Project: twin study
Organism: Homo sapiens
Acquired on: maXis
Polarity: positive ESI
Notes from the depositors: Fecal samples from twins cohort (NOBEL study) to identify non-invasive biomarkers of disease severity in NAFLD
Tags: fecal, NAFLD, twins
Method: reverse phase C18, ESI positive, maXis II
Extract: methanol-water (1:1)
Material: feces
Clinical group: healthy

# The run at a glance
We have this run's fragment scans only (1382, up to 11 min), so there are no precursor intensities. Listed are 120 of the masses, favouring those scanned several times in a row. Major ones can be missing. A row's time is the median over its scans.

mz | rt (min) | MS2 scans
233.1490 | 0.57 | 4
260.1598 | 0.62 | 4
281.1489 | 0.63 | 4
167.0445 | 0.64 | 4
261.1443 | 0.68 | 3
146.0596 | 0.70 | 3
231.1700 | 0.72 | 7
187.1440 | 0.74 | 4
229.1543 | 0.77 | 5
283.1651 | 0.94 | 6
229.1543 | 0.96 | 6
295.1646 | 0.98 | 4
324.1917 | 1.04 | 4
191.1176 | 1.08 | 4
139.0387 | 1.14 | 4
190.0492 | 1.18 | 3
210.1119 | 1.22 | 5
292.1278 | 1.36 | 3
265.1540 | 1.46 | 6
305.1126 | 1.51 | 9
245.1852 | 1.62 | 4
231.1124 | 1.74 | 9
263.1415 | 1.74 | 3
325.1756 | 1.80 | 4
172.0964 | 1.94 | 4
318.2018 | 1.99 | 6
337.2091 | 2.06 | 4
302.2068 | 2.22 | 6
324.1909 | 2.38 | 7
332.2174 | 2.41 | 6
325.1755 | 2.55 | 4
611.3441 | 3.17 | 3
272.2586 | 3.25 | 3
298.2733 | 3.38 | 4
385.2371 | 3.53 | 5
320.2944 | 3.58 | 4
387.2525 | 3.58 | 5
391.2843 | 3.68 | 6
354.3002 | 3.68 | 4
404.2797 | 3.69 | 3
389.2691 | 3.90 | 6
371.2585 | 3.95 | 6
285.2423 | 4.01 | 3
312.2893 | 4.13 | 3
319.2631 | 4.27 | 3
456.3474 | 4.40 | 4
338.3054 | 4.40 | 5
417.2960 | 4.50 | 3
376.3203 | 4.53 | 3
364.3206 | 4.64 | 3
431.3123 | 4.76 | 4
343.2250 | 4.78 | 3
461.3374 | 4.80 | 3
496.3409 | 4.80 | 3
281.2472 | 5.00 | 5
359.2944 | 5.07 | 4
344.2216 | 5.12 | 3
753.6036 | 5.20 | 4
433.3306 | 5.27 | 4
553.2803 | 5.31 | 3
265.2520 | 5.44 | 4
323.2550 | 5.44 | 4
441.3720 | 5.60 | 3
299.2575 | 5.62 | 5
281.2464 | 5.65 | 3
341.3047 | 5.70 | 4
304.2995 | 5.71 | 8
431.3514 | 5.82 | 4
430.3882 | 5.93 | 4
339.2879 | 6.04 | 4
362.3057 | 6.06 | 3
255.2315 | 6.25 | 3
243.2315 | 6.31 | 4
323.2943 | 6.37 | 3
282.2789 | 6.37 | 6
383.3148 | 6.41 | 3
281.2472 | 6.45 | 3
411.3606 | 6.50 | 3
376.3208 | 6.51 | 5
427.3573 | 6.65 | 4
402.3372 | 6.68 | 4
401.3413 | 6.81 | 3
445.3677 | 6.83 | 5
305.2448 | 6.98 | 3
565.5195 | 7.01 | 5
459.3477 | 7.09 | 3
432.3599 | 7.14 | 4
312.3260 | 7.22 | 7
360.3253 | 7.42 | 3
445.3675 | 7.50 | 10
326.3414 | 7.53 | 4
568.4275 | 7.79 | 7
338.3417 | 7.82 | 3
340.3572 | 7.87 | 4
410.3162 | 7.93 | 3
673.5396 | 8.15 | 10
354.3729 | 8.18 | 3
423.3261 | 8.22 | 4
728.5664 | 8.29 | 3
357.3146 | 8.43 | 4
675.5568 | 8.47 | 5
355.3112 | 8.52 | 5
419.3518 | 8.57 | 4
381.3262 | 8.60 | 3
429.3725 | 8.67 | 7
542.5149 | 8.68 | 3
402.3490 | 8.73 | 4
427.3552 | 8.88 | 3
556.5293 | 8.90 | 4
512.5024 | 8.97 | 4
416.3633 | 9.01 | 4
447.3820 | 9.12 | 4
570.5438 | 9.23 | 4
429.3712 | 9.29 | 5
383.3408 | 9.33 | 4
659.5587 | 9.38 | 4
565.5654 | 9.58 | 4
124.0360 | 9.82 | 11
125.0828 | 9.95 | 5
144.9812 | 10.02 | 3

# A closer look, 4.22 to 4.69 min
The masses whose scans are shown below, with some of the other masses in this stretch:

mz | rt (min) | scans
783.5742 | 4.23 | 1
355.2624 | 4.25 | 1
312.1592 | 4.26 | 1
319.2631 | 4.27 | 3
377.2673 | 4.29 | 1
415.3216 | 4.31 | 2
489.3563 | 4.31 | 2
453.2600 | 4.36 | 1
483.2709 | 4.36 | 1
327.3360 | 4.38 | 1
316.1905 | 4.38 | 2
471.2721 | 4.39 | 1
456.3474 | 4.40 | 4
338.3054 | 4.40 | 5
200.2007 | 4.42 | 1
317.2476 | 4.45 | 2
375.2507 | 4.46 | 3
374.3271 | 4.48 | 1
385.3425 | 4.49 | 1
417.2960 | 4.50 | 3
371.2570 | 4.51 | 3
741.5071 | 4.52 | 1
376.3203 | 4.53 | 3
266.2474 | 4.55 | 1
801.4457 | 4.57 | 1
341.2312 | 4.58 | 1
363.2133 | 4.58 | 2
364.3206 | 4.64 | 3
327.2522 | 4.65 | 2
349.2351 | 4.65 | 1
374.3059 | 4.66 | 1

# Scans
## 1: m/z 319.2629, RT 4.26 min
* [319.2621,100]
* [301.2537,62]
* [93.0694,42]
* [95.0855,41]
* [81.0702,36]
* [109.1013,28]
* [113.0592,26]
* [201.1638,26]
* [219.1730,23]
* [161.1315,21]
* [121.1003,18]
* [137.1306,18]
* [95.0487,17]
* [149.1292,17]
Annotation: Ion formula C21H35O2+; adduct and structure open.
Assigned peaks:
  m/z 319.2621 C21H35O2+ (precursor)
  m/z 301.2537 C21H33O+ (loss of H2O)
  m/z 219.1730 C15H23O+
  m/z 201.1638 C15H21+
  m/z 161.1315 C12H17+
  m/z 121.1003 C9H13+
  m/z 113.0592 C6H9O2+
  m/z 109.1013 C8H13+
  m/z 95.0855 C7H11+
  m/z 95.0487 C6H7O+
  m/z 93.0694 C7H9+
  m/z 81.0702 C6H9+

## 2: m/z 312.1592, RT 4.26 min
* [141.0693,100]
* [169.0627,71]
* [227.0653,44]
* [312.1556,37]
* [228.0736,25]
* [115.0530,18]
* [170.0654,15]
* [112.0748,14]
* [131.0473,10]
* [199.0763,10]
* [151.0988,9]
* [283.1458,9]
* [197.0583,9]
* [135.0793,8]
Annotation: Ion formula C19H22NO3+; adduct and structure open. A better scan would help confirm this.

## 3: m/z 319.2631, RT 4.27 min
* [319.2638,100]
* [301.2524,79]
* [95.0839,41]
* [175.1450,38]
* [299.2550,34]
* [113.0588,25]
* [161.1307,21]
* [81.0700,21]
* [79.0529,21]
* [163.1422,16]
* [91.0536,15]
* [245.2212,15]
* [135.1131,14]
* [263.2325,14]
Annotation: Ion formula C21H35O2+; adduct and structure open.

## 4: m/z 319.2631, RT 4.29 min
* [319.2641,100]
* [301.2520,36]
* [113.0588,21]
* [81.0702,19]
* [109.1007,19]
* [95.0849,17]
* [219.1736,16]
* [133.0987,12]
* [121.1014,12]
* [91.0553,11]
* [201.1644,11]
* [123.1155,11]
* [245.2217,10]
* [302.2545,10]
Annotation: Ion formula C21H35O2+; adduct and structure open.
Assigned peaks:
  m/z 319.2641 C21H35O2+ (precursor)
  m/z 301.2520 C21H33O+ (loss of H2O)
  m/z 219.1736 C15H23O+
  m/z 201.1644 C15H21+
  m/z 123.1155 C9H15+
  m/z 121.1014 C9H13+
  m/z 113.0588 C6H9O2+
  m/z 109.1007 C8H13+
  m/z 95.0849 C7H11+
  m/z 81.0702 C6H9+

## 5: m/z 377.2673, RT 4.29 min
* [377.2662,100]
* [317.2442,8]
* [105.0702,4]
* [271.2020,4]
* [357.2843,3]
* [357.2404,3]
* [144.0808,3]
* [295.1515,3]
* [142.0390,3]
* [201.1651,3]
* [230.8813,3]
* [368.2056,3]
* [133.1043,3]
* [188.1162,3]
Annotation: Tentative composition C23H37O4+.

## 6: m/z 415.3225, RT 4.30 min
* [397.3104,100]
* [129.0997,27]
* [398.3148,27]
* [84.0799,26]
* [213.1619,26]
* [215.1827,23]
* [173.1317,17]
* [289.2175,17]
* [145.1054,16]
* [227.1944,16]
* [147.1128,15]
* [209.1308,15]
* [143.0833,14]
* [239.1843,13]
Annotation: Losses from the precursor: H2O to 397.3104. Low-mass fragments fit 173.1317 C13H17+, 84.0799 C5H10N+. Possible markers: 84.0799 (lysine or pipecolate immonium).

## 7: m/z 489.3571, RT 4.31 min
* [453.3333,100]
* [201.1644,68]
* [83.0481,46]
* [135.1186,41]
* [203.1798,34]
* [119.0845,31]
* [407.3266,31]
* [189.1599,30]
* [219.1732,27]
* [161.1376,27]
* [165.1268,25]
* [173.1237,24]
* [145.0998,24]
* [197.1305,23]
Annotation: C30H49O5+; most likely C30H48O5 as [M+H]+. No structure assigned.
Possible structures for C30H48O5 [M+H]+ (probability):
  Asiatic Acid, CC1CCC2(C(=O)O)CCC3(C)C(=CCC4C5(C)CC(O)C(O)C(C)(CO)C5CCC43C)C2C1C 46%
  euscaphic acid, CC1CCC2(C(=O)O)CCC3(C)C(=CCC4C5(C)CC(O)C(O)C(C)(C)C5CCC43C)C2C1(C)O 8%
  bayogenin, CC1(C)CCC2(C(=O)O)CCC3(C)C(=CCC4C5(C)CC(O)C(O)C(C)(CO)C5CCC43C)C2C1 4%
  Caulophyllogenin, CC1(C)CCC2(C(=O)O)C(O)CC3(C)C(=CCC4C5(C)CCC(O)C(C)(CO)C5CCC43C)C2C1 4%
  none of these 38%
Assigned peaks:
  m/z 453.3333 C30H45O3+ (loss of 2 H2O)
  m/z 219.1732 C15H23O+
  m/z 203.1798 C15H23+
  m/z 201.1644 C15H21+
  m/z 165.1268 C11H17O+
  m/z 145.0998 C11H13+
  m/z 119.0845 C9H11+
  m/z 83.0481 C5H7O+

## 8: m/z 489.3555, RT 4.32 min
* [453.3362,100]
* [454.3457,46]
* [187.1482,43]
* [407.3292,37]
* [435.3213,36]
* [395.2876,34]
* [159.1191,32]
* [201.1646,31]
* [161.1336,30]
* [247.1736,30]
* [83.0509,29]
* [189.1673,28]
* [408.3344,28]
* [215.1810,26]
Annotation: Ion formula C30H49O5+; adduct and structure open.

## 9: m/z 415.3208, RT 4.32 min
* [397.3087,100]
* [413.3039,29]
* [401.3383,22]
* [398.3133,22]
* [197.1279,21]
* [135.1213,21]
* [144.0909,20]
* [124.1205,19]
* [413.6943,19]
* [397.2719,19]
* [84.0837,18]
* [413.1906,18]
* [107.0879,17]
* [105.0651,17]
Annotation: Ion formula C27H43O3+; adduct and structure open. Much of the strong signal is not assigned to this ion.

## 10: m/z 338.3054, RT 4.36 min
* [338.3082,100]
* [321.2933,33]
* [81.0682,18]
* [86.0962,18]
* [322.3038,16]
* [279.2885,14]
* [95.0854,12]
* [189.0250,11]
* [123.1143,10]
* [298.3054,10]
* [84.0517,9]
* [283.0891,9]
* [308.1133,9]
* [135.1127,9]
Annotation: Low-mass fragments fit 95.0854 C7H11+, 86.0962 C5H12N+. Possible markers: 86.0962 (leucine or isoleucine immonium).

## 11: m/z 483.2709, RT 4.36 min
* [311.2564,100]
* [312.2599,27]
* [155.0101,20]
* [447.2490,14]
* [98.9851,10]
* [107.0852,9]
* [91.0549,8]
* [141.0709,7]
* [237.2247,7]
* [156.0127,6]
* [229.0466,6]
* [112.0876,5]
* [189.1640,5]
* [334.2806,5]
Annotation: Losses from the precursor: 2 H2O to 447.2490. Low-mass fragments fit 107.0852 C8H11+, 91.0549 C7H7+.

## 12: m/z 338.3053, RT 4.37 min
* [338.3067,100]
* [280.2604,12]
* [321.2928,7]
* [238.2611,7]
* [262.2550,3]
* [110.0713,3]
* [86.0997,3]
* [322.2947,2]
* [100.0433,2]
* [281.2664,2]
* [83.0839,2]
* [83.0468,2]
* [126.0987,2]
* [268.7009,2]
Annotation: Tentative composition C21H40NO2+.

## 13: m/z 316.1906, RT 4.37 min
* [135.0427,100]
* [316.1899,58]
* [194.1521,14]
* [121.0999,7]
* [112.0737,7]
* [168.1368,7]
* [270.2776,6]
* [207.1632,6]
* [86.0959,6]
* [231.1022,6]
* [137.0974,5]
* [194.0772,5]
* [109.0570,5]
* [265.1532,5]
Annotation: Ion formula C19H26NO3+; adduct and structure open.
Assigned peaks:
  m/z 316.1899 C19H26NO3+ (precursor)
  m/z 231.1022 C14H15O3+ (loss of C5H11N)
  m/z 168.1368 C10H18NO+
  m/z 135.0427 C8H7O2+
  m/z 121.0999 C9H13+
  m/z 86.0959 C5H12N+

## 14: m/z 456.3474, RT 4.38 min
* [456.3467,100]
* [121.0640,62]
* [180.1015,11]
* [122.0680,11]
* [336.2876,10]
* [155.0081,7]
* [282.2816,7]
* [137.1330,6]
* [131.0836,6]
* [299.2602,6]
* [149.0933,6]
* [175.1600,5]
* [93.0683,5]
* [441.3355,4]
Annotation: Tentative composition C29H46NO3+.
Assigned peaks:
  m/z 456.3467 C29H46NO3+ (precursor)
  m/z 336.2876 C21H38NO2+
  m/z 180.1015 C10H14NO2+
  m/z 137.1330 C10H17+
  m/z 121.0640 C8H9O+

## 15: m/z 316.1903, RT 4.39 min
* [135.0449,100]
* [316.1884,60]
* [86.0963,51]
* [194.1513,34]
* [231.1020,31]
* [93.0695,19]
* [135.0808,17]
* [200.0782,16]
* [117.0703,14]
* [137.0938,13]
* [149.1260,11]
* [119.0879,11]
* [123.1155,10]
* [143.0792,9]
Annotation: C19H26NO3+; most likely C19H25NO3 as [M+H]+. No structure assigned.
Possible structures for C19H25NO3 [M+H]+ (probability):
  piperettine, O=C(CCCCC=Cc1ccc2c(c1)OCO2)N1CCCCC1 43%
  none of these 57%
Assigned peaks:
  m/z 316.1884 C19H26NO3+ (precursor)
  m/z 231.1020 C14H15O3+ (loss of C5H11N)
  m/z 135.0808 C9H11O+
  m/z 135.0449 C8H7O2+
  m/z 123.1155 C9H15+
  m/z 117.0703 C9H9+
  m/z 93.0695 C7H9+
  m/z 86.0963 C5H12N+

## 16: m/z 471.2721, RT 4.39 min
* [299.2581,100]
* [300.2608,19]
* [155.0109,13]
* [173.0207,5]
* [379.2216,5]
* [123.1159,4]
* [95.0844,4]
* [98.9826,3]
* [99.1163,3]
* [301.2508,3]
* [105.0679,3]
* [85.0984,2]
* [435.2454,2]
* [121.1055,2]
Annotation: [M+H]+ of LPG 15:0, C21H43O9P.
Assigned peaks:
  m/z 379.2216 C18H36O6P+ (loss of C3H8O3)
  m/z 299.2581 C18H35O3+
  m/z 173.0207 C3H10O6P+
  m/z 155.0109 C3H8O5P+

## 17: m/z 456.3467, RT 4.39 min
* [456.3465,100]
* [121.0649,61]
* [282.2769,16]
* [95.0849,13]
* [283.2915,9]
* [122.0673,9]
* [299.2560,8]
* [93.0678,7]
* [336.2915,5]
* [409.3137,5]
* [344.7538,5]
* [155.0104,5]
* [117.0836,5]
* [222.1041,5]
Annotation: Tentative composition C29H46NO3+.
Assigned peaks:
  m/z 456.3465 C29H46NO3+ (precursor)
  m/z 336.2915 C21H38NO2+
  m/z 299.2560 C18H35O3+
  m/z 282.2769 C18H36NO+
  m/z 121.0649 C8H9O+
  m/z 95.0849 C7H11+

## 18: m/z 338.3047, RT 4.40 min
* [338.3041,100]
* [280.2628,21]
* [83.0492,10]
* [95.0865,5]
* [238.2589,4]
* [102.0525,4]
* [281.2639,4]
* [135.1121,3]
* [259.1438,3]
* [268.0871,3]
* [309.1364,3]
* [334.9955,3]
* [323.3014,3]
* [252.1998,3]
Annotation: Tentative composition C21H40NO2+.

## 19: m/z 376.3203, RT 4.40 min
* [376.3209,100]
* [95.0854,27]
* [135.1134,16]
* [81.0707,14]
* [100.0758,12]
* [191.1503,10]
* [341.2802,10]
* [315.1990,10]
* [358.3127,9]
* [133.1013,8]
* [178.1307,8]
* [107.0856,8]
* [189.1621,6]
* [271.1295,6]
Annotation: Ion formula C24H42NO2+; adduct and structure open.

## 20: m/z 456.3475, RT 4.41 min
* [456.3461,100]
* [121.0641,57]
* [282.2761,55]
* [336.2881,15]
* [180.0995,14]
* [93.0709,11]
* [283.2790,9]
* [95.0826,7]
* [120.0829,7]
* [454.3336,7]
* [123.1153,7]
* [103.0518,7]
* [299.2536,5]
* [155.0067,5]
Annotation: Tentative composition C29H46NO3+.

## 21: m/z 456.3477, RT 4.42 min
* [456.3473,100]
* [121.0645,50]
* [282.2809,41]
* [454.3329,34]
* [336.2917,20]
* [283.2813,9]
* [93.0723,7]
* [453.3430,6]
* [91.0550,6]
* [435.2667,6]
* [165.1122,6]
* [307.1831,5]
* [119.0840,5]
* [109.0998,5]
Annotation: Tentative composition C29H46NO3+. A better scan would help confirm this.

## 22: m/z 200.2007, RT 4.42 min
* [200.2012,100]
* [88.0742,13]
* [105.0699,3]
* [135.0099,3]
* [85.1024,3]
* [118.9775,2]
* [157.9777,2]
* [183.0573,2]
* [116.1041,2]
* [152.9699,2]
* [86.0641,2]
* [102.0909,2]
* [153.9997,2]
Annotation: Ion formula C12H26NO+; adduct and structure open. A better scan would help confirm this.

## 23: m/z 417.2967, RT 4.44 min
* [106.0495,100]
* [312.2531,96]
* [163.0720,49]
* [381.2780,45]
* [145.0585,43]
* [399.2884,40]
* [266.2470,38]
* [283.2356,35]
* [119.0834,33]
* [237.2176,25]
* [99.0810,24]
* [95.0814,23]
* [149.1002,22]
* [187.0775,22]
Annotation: Ion formula C21H41N2O6+; adduct and structure open. A better scan would help confirm this.

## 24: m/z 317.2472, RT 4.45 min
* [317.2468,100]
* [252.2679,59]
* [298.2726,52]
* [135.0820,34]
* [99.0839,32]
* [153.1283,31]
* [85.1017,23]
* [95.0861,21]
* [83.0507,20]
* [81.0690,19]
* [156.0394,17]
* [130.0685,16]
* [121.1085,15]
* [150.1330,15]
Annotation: Tentative composition C21H33O2+. Much of the strong signal is not assigned to this ion.

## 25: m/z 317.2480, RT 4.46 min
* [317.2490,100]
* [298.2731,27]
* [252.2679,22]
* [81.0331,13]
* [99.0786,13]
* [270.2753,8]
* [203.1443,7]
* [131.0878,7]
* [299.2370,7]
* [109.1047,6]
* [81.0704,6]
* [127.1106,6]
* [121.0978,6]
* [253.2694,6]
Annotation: Tentative composition C21H33O2+.

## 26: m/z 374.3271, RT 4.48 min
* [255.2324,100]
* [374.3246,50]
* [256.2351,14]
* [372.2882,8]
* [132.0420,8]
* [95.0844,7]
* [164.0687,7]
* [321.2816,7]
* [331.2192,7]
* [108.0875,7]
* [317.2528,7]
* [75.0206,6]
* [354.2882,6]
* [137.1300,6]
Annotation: Tentative composition C21H44NO4+. A better scan would help confirm this.
Assigned peaks:
  m/z 374.3246 C21H44NO4+ (precursor)
  m/z 255.2324 C16H31O2+
  m/z 95.0844 C7H11+

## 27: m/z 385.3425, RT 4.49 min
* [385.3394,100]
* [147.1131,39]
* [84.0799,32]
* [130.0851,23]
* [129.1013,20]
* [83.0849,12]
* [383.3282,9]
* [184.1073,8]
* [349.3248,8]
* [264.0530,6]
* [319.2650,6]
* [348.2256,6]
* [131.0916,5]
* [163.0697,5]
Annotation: C22H45N2O3+; most likely C22H44N2O3 as [M+H]+. No structure assigned.
Possible structures for C22H44N2O3 [M+H]+ (probability):
  2-amino-6-(hexadecanoylamino)hexanoic acid, CCCCCCCCCCCCCCCC(=O)NCCCCC(N)C(=O)O 22%
  Lys-C16:0, CCCCCCCCCCCCCCCC(=O)NC(CCCCN)C(=O)O 11%
  none of these 67%
Assigned peaks:
  m/z 385.3394 C22H45N2O3+ (precursor)
  m/z 147.1131 C6H15N2O2+
  m/z 130.0851 C6H12NO2+
  m/z 129.1013 C6H13N2O+
  m/z 84.0799 C5H10N+
  m/z 83.0849 C6H11+

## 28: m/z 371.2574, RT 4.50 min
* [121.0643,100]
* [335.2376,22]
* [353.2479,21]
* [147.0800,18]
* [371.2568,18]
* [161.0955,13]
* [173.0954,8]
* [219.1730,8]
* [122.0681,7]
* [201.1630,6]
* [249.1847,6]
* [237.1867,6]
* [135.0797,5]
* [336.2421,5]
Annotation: Ion formula C24H35O3+; adduct and structure open.
Assigned peaks:
  m/z 371.2568 C24H35O3+ (precursor)
  m/z 353.2479 C24H33O2+ (loss of H2O)
  m/z 335.2376 C24H31O+ (loss of 2 H2O)
  m/z 249.1847 C16H25O2+
  m/z 219.1730 C15H23O+
  m/z 201.1630 C15H21+
  m/z 173.0954 C12H13O+
  m/z 161.0955 C11H13O+
  m/z 147.0800 C10H11O+
  m/z 135.0797 C9H11O+
  m/z 121.0643 C8H9O+

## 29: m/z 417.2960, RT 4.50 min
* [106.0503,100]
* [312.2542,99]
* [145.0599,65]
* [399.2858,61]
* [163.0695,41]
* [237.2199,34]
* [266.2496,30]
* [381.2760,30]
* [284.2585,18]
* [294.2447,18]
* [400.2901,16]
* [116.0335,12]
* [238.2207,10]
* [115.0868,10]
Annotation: C21H41N2O6+; most likely C21H40N2O6 as [M+H]+. No structure assigned.
Possible structures for C21H40N2O6 [M+H]+ (probability):
  CCCCCCCCCCCCCC(O)CC(=O)NCC(=O)NC(CO)C(=O)O (in silico) 20%
  CC(C)CCCCCCCCCCC(O)CC(=O)NCC(=O)NC(CO)C(=O)O (in silico) 4%
  none of these 76%
Assigned peaks:
  m/z 399.2858 C21H39N2O5+ (loss of H2O)
  m/z 381.2760 C21H37N2O4+ (loss of 2 H2O)
  m/z 312.2542 C18H34NO3+
  m/z 284.2585 C17H34NO2+
  m/z 237.2199 C16H29O+
  m/z 145.0599 C5H9N2O3+
  m/z 116.0335 C4H6NO3+
  m/z 115.0868 C5H11N2O+
  m/z 106.0503 C3H8NO3+

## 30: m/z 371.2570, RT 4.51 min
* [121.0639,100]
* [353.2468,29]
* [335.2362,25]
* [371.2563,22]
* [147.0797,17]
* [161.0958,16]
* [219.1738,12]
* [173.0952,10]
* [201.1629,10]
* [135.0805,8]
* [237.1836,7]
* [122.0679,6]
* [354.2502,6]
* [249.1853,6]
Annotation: Ion formula C24H35O3+; adduct and structure open. Likely class: Steroids and steroid derivatives.
Assigned peaks:
  m/z 371.2563 C24H35O3+ (precursor)
  m/z 353.2468 C24H33O2+ (loss of H2O)
  m/z 335.2362 C24H31O+ (loss of 2 H2O)
  m/z 249.1853 C16H25O2+
  m/z 237.1836 C15H25O2+
  m/z 219.1738 C15H23O+
  m/z 201.1629 C15H21+
  m/z 173.0952 C12H13O+
  m/z 161.0958 C11H13O+
  m/z 147.0797 C10H11O+
  m/z 135.0805 C9H11O+
  m/z 121.0639 C8H9O+

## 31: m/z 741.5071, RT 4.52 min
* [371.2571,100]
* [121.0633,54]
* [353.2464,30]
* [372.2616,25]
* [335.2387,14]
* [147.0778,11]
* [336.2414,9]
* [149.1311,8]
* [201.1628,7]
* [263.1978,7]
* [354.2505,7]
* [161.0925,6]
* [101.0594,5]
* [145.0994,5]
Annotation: Tentative composition C48H69O6+. This ion alone may not settle the call.
Assigned peaks:
  m/z 371.2571 C24H35O3+
  m/z 353.2464 C24H33O2+
  m/z 335.2387 C24H31O+
  m/z 201.1628 C15H21+
  m/z 149.1311 C11H17+
  m/z 101.0594 C5H9O2+

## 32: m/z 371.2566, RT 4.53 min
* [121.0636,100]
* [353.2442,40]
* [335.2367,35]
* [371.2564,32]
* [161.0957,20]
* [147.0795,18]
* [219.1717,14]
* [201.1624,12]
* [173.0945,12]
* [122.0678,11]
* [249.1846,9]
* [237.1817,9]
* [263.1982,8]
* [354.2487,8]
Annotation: Tentatively 3-Oxochola-1,4-dien-24-oic Acid, CC(CCC(=O)O)C1CCC2C3CCC4=CC(=O)C=CC4(C)C3CCC12C (C24H34O3, [M+H]+). Likely class: Steroids and steroid derivatives.
Possible structures for C24H34O3 [M+H]+ (probability):
  3-Oxochola-1,4-dien-24-oic Acid, CC(CCC(=O)O)C1CCC2C3CCC4=CC(=O)C=CC4(C)C3CCC12C 63%
  none of these 37%
Assigned peaks:
  m/z 371.2564 C24H35O3+ (precursor)
  m/z 335.2367 C24H31O+ (loss of 2 H2O)
  m/z 263.1982 C17H27O2+
  m/z 249.1846 C16H25O2+
  m/z 201.1624 C15H21+
  m/z 173.0945 C12H13O+
  m/z 161.0957 C11H13O+
  m/z 147.0795 C10H11O+
  m/z 121.0636 C8H9O+

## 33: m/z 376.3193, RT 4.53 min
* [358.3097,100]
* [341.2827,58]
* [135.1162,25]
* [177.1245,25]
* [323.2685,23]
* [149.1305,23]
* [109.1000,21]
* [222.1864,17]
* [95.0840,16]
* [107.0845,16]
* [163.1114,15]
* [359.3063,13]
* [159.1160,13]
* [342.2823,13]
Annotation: [M+H]+ of C24H41NO2; a weak lead is CC(CCC(N)=O)C1CCC2C3CCC4CC(O)CCC4(C)C3CCC12C or something close to it.
Possible structures for C24H41NO2 [M+H]+ (probability):
  CC(CCC(N)=O)C1CCC2C3CCC4CC(O)CCC4(C)C3CCC12C 36%
  CC(CCC(N)=O)C1CCC2C3C(O)CC4CCCCC4(C)C3CCC12C 13%
  none of these 51%
Assigned peaks:
  m/z 358.3097 C24H40NO+ (loss of H2O)
  m/z 341.2827 C24H37O+ (loss of H2O + NH3)
  m/z 222.1864 C14H24NO+
  m/z 163.1114 C11H15O+
  m/z 159.1160 C12H15+
  m/z 135.1162 C10H15+
  m/z 109.1000 C8H13+
  m/z 107.0845 C8H11+

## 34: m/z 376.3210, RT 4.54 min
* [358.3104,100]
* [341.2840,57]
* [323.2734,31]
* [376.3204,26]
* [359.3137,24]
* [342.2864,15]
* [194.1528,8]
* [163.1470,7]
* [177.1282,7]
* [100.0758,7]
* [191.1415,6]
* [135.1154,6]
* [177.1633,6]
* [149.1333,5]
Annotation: [M+H]+ of C24H41NO2; a weak lead is CC(CCC(N)=O)C1CCC2C3CCC4CC(O)CCC4(C)C3CCC12C or something close to it.
Possible structures for C24H41NO2 [M+H]+ (probability):
  CC(CCC(N)=O)C1CCC2C3CCC4CC(O)CCC4(C)C3CCC12C 36%
  CC(CCC(N)=O)C1CCC2C3C(O)CC4CCCCC4(C)C3CCC12C 17%
  none of these 47%
Assigned peaks:
  m/z 376.3204 C24H42NO2+ (precursor)
  m/z 358.3104 C24H40NO+ (loss of H2O)
  m/z 341.2840 C24H37O+ (loss of H2O + NH3)
  m/z 323.2734 C24H35+ (loss of 2 H2O + NH3)
  m/z 194.1528 C12H20NO+
  m/z 191.1415 C13H19O+
  m/z 177.1633 C13H21+
  m/z 177.1282 C12H17O+
  m/z 163.1470 C12H19+
  m/z 149.1333 C11H17+
  m/z 135.1154 C10H15+
  m/z 100.0758 C5H10NO+

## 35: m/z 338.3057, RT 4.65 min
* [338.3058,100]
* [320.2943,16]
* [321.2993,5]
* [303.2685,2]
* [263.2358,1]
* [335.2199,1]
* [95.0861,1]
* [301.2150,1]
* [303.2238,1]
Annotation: Ion formula C21H40NO2+; adduct and structure open.
Assigned peaks:
  m/z 338.3058 C21H40NO2+ (precursor)
  m/z 320.2943 C21H38NO+ (loss of H2O)
  m/z 303.2685 C21H35O+ (loss of H2O + NH3)
  m/z 263.2358 C18H31O+ (loss of C3H9NO)

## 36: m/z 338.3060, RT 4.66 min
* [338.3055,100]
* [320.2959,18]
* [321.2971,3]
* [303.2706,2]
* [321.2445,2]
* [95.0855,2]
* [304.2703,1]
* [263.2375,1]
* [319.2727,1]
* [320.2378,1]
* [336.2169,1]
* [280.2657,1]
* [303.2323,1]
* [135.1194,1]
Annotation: Ion formula C21H40NO2+; adduct and structure open. A better scan would help confirm this.
Assigned peaks:
  m/z 338.3055 C21H40NO2+ (precursor)
  m/z 320.2959 C21H38NO+ (loss of H2O)
  m/z 263.2375 C18H31O+ (loss of C3H9NO)
  m/z 95.0855 C7H11+

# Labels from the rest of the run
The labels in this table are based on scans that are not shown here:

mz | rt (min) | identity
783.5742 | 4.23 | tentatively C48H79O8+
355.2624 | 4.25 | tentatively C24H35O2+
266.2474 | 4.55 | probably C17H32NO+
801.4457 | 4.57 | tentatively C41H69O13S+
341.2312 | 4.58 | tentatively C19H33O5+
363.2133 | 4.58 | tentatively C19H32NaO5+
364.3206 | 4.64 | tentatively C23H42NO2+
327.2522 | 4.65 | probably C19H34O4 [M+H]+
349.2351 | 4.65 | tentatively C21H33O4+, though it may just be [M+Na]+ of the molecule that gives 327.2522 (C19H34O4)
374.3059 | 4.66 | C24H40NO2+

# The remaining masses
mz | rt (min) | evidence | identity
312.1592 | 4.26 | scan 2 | probably C19H22NO3+
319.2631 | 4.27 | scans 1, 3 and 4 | C21H35O2+
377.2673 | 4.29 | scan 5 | tentatively C23H37O4+
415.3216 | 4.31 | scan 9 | probably C27H43O3+ (the spectrum may be mixed)
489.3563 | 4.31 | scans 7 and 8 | probably C30H48O5 [M+H]+
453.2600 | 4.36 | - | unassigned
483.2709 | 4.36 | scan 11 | unassigned
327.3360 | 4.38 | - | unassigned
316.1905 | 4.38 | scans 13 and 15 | probably C19H25NO3 [M+H]+
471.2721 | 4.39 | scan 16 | LPG 15:0, C21H43O9P [M+H]+
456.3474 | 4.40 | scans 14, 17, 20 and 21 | tentatively C29H46NO3+
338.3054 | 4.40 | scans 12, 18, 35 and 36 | tentatively C21H40NO2+
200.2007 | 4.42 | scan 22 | probably C12H26NO+
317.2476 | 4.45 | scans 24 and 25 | tentatively C21H33O2+ (the spectrum may be mixed)
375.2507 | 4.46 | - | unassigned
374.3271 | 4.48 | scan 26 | tentatively C21H44NO4+
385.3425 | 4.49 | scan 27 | probably C22H44N2O3 [M+H]+
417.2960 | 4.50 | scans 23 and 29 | probably C21H40N2O6 [M+H]+
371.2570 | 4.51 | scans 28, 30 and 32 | tentatively 3-Oxochola-1,4-dien-24-oic Acid, C24H34O3 [M+H]+
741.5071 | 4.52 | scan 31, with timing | probably [2M+H]+ of the molecule that gives 371.2570 (tentatively 3-Oxochola-1,4-dien-24-oic Acid)
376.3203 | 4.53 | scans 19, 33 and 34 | tentatively CC(CCC(N)=O)C1CCC2C3CCC4CC(O)CCC4(C)C3CCC12C or an isomer, C24H41NO2 [M+H]+

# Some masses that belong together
- At 4.51 min, 2 masses probably come from one molecule, tentatively 3-Oxochola-1,4-dien-24-oic Acid (C24H34O3): 371.2570 [M+H]+ and 741.5071 [2M+H]+.